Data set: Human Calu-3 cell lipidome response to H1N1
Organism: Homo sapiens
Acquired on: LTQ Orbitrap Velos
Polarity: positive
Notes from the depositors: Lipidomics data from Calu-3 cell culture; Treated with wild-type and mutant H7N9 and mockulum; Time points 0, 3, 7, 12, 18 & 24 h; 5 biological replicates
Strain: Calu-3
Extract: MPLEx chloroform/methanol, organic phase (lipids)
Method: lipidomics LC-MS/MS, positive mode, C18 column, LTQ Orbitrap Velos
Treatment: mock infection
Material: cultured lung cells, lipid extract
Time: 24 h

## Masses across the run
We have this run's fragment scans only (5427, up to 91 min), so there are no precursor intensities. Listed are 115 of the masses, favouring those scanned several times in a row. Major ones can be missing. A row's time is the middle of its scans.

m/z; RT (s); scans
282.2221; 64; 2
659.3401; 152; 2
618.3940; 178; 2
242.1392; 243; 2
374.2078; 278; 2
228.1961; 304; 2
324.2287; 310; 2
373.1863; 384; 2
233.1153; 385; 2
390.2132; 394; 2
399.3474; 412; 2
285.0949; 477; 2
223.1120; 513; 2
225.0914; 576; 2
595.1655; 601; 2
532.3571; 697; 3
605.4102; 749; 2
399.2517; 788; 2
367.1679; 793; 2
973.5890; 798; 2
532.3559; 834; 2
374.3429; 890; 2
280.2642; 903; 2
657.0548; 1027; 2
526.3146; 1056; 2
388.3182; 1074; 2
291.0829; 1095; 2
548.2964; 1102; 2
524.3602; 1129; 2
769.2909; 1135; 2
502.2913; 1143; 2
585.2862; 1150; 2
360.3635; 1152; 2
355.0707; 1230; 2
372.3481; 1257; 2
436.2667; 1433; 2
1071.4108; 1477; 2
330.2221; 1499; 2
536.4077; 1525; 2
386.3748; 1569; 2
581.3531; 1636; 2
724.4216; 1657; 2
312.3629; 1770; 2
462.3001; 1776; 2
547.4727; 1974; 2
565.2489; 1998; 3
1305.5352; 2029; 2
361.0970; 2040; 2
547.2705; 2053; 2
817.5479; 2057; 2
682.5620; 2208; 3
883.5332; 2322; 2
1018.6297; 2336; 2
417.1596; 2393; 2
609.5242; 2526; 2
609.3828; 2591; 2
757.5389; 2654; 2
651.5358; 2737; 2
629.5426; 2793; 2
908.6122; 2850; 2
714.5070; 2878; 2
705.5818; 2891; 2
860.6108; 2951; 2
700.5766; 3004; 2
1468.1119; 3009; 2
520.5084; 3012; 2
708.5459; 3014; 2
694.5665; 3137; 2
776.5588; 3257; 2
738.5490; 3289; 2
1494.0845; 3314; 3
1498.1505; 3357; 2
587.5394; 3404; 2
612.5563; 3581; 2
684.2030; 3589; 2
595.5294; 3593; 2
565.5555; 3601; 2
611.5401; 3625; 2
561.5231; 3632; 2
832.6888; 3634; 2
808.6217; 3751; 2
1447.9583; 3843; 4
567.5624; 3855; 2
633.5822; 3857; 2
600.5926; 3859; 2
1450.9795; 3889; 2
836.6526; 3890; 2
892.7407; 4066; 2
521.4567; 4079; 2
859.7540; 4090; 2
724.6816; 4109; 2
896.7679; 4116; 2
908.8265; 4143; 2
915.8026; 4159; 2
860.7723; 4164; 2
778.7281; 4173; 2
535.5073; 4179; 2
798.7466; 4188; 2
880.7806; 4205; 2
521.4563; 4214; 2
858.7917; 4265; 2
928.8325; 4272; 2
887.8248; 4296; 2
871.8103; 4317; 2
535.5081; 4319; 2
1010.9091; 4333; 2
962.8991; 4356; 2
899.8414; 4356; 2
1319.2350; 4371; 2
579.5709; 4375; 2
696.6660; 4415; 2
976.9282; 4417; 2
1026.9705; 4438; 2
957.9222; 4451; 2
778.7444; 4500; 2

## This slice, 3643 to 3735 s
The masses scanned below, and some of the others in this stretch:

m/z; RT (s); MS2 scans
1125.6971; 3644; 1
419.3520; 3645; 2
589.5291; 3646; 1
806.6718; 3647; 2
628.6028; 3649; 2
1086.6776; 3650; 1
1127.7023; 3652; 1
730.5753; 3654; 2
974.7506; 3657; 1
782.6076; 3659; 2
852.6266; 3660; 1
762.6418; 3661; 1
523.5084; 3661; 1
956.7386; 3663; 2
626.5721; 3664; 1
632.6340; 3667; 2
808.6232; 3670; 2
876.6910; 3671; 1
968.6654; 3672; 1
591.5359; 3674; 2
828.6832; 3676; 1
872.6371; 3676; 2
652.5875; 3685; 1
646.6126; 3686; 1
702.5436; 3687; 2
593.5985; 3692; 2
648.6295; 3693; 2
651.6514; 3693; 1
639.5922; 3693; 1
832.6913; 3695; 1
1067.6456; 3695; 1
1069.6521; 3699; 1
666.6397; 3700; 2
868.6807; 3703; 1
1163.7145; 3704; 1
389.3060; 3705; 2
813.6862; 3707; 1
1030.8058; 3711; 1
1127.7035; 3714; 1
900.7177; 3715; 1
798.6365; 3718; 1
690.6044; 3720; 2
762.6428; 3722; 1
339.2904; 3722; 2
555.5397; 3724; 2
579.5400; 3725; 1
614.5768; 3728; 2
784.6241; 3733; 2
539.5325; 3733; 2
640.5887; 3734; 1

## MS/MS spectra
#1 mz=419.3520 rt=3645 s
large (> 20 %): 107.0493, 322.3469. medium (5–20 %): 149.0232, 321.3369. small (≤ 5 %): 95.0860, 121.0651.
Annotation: [M+H]+ of C27H46O3; a weak lead is octadecyl 3-(4-hydroxyphenyl)propanoate, CCCCCCCCCCCCCCCCCCOC(=O)CCc1ccc(O)cc1 or something close to it. Estimated probability 0.56.
Fragment ions:
- 121.0651 C8H9O+
- 107.0493 C7H7O+
- 95.0860 C7H11+

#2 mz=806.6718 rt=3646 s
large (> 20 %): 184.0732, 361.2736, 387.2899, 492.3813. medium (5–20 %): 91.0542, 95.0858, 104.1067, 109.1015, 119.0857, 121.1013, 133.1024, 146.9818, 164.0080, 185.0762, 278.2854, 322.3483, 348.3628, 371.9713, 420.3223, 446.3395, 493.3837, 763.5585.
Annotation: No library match. Formula: undetermined. Small ions: 121.1013 C9H13+, 119.0857 C9H11+, 109.1015 C8H13+, 104.1067 C5H14NO+, 95.0858 C7H11+, 91.0542 C7H7+.

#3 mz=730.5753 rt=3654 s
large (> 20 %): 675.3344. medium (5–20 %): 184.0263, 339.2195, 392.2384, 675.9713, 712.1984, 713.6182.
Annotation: Ion formula probably C41H81NO7P+.

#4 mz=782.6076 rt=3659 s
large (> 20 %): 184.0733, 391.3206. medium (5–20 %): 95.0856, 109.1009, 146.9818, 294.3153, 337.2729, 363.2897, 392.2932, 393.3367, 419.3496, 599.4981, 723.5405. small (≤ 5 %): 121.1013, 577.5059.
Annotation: Ion formula C45H85NO7P+; adduct and structure open. Estimated probability 0.97.
Fragment ions:
- 393.3367 C25H45O3+
- 391.3206 C25H43O3+
- 363.2897 C23H39O3+
- 337.2729 C21H37O3+
- 294.3153 C20H40N+
- 184.0733 C5H15NO4P+
- 121.1013 C9H13+
- 109.1009 C8H13+
- 95.0856 C7H11+

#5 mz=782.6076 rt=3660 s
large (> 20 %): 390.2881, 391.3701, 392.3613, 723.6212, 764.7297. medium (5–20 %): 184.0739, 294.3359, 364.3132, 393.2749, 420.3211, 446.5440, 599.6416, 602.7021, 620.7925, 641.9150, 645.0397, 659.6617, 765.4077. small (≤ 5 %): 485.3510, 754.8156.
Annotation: Ion formula probably C45H85NO7P+.

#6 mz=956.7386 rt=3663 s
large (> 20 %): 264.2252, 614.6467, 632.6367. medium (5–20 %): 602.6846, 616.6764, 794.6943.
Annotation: Ion formula probably C54H102NO12+.

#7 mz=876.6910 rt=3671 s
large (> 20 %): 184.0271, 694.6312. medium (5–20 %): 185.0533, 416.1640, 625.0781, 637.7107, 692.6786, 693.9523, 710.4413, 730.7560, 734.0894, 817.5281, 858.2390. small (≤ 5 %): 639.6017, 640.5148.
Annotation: Ion formula probably C49H96N3NaO6P+. This ion alone may not settle the call. Estimated probability 0.50.
Fragment ions:
- 730.7560 C48H96N3O+

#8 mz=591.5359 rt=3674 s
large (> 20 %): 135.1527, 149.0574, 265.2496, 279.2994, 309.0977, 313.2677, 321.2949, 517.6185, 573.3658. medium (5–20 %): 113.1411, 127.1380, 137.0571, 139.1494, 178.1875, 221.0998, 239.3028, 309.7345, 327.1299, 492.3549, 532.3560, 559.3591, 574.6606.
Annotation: Ion formula probably C38H71O4+.

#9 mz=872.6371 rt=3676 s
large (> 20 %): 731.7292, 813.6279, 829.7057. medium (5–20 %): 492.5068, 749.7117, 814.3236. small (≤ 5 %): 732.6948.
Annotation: Ion formula probably C48H91NO10P+. Estimated probability 0.53.
Fragment ions:
- 813.6279 C46H88NO8P+•

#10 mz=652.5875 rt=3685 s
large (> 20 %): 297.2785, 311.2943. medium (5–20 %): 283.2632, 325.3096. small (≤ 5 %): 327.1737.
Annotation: Level 4: C40H74O5 | [M+NH4]+.
Fragment ions:
- 325.3096 C21H41O2+
- 311.2943 C20H39O2+
- 297.2785 C19H37O2+
- 283.2632 C18H35O2+

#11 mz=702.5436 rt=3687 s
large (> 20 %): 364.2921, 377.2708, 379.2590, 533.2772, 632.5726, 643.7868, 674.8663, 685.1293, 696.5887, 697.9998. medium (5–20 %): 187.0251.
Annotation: Ion formula C39H77NO7P+; adduct and structure open. This scan alone may not settle the call.

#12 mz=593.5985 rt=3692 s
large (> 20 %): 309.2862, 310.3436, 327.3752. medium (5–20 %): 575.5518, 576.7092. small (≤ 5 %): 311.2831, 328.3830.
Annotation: Ion formula C38H77N2O2+; adduct and structure open. This scan alone may not settle the call. Much of the strong signal is not assigned to this ion.

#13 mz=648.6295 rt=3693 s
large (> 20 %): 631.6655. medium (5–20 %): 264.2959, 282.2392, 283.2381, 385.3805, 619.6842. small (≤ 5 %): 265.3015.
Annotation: Ion formula C42H82NO3+; adduct and structure open. This scan alone may not settle the call. Much of the strong signal is not assigned to this ion.

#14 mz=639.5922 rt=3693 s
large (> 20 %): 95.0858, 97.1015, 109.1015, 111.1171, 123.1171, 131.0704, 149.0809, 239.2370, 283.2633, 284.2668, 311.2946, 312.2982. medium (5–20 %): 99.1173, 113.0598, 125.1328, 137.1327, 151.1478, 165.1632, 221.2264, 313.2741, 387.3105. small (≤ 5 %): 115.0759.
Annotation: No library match. Formula candidates: C40H79O5+ 0.73. The first would be C40H78O5 as [M+H]+. If C40H79O5+: peaks explained: 387.3105 C22H43O5+, 313.2741 C19H37O3+, 311.2946 C20H39O2+, 283.2633 C18H35O2+, 239.2370 C16H31O+, 221.2264 C16H29+, 165.1632 C12H21+, 151.1478 C11H19+, 149.0809 C6H13O4+, 137.1327 C10H17+, 131.0704 C6H11O3+, 125.1328 C9H17+, 123.1171 C9H15+, 115.0759 C6H11O2+, 113.0598 C6H9O2+, 111.1171 C8H15+, 109.1015 C8H13+, 99.1173 C7H15+, 97.1015 C7H13+, 95.0858 C7H11+.

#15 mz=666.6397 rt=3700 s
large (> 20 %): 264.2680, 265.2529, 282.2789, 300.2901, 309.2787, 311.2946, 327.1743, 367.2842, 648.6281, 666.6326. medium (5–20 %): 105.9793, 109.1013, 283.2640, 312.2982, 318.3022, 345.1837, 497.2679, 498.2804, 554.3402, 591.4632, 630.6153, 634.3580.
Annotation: Ion C42H84NO4+, likely [M+H]+ of C42H83NO4; structure open. Estimated probability 0.98.
Fragment ions:
- 666.6326 C42H84NO4+ precursor
- 648.6281 C42H82NO3+ loss of H2O
- 630.6153 C42H80NO2+ loss of 2 H2O
- 318.3022 C18H40NO3+
- 311.2946 C20H39O2+
- 309.2787 C20H37O2+
- 300.2901 C18H38NO2+
- 283.2640 C18H35O2+
- 282.2789 C18H36NO+
- 265.2529 C18H33O+
- 264.2680 C18H34N+
- 109.1013 C8H13+

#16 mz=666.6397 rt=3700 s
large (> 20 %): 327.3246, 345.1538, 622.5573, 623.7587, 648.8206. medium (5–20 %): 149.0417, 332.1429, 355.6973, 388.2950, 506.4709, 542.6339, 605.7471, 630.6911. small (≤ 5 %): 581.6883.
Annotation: Ion formula probably C42H84NO4+.

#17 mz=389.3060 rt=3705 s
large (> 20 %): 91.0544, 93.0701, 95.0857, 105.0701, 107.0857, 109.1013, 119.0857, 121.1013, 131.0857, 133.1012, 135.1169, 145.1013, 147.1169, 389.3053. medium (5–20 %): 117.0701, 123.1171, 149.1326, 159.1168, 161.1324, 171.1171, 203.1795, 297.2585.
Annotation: Ion formula C25H41O3+; adduct and structure open. Estimated probability 1.00.
Fragment ions:
- 389.3053 C25H41O3+ precursor
- 297.2585 C22H33+ loss of C3H8O3
- 203.1795 C15H23+
- 171.1171 C13H15+
- 161.1324 C12H17+
- 159.1168 C12H15+
- 149.1326 C11H17+
- 147.1169 C11H15+
- 145.1013 C11H13+
- 135.1169 C10H15+
- 133.1012 C10H13+
- 131.0857 C10H11+
- 123.1171 C9H15+
- 121.1013 C9H13+
- 119.0857 C9H11+
- 117.0701 C9H9+
- 109.1013 C8H13+
- 107.0857 C8H11+
- 105.0701 C8H9+
- 95.0857 C7H11+
- 93.0701 C7H9+
- 91.0544 C7H7+

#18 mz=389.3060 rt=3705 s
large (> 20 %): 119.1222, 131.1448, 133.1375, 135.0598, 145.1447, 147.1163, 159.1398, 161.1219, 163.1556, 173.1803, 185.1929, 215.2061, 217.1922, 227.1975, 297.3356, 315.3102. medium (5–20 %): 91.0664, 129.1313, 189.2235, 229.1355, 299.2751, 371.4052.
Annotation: Ion formula C25H41O3+; adduct and structure open. This scan alone may not settle the call. Much of the strong signal is not assigned to this ion.

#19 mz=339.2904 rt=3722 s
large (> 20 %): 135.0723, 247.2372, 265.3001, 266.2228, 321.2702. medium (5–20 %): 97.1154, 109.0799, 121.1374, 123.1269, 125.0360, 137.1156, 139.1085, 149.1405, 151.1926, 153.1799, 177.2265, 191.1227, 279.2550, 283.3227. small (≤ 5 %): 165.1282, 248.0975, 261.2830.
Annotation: Ion formula C21H39O3+; adduct and structure open. This scan alone may not settle the call. Much of the strong signal is not assigned to this ion.

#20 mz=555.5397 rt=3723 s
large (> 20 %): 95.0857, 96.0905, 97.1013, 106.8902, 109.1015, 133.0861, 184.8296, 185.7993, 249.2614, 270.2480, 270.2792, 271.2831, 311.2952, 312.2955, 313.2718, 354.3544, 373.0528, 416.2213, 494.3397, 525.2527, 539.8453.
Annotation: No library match. Formula: undetermined. Small ions: 133.0861 C6H13O3+, 109.1015 C8H13+, 97.1013 C7H13+, 95.0857 C7H11+. Commonly read as 133.0861 (polyethylene glycol unit), though other structures fit.

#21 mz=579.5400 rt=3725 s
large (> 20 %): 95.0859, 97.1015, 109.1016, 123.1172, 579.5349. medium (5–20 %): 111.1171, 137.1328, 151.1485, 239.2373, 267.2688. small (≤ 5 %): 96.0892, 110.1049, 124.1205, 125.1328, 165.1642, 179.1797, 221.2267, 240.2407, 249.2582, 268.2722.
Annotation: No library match. Formula: undetermined. Small ions: 165.1642 C12H21+, 151.1485 C11H19+, 137.1328 C10H17+, 125.1328 C9H17+, 123.1172 C9H15+, 111.1171 C8H15+, 109.1016 C8H13+, 97.1015 C7H13+, 95.0859 C7H11+.

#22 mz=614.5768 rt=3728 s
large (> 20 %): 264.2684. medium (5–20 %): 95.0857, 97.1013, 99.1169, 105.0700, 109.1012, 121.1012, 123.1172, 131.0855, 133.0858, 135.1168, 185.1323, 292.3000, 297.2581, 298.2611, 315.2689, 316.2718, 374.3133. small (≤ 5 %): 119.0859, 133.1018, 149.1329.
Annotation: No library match. Formula: undetermined. Small ions: 135.1168 C10H15+, 131.0855 C10H11+, 123.1172 C9H15+, 121.1012 C9H13+, 109.1012 C8H13+, 105.0700 C8H9+, 99.1169 C7H15+, 97.1013 C7H13+, 95.0857 C7H11+.

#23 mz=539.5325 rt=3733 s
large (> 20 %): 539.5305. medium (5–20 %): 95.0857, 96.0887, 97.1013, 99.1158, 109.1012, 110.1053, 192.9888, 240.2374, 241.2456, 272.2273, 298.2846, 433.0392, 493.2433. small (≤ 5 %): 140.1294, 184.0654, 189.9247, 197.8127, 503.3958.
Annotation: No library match. Formula: undetermined. Small ions: 109.1012 C8H13+, 97.1013 C7H13+, 95.0857 C7H11+.

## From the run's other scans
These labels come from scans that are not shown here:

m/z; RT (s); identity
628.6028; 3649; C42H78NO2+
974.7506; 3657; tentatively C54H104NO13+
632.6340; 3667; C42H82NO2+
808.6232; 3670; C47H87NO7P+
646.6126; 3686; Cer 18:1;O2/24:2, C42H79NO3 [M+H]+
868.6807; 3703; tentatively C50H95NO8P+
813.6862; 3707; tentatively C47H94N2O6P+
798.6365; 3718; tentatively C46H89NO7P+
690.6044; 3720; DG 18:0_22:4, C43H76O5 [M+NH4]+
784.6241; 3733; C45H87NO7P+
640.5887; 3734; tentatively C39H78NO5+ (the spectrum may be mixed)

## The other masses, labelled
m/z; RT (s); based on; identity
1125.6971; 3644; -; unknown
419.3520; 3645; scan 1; tentatively octadecyl 3-(4-hydroxyphenyl)propanoate or an isomer, C27H46O3 [M+H]+, usually a lab contaminant
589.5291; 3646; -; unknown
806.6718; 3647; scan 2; unknown
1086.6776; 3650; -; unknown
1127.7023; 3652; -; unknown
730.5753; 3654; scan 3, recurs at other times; tentatively C41H81NO7P+ (perhaps background, or a peak's tail)
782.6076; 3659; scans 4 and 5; C45H85NO7P+
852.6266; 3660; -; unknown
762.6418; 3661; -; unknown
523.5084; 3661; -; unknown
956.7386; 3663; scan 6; tentatively C54H102NO12+
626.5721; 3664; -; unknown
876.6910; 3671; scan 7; tentatively C49H96N3NaO6P+
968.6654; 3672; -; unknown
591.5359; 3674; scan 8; tentatively C38H71O4+
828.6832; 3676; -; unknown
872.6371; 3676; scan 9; tentatively C48H91NO10P+
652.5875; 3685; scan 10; probably C40H74O5 [M+NH4]+
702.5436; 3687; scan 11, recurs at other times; probably C39H77NO7P+ (perhaps background, or a peak's tail)
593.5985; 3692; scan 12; probably C38H77N2O2+ (the spectrum may be mixed)
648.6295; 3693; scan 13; probably C42H82NO3+ (the spectrum may be mixed)
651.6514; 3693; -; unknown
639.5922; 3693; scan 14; unknown
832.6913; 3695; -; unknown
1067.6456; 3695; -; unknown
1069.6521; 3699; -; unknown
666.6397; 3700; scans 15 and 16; probably C42H83NO4 [M+H]+
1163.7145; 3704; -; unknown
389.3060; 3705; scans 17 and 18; C25H41O3+
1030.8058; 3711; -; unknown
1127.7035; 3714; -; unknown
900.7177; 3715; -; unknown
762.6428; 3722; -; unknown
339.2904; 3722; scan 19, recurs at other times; probably C21H39O3+ (the spectrum may be mixed) (perhaps background, or a peak's tail)
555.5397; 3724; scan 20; unknown
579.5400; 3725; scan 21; unknown
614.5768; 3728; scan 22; unknown
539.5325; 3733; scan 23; unknown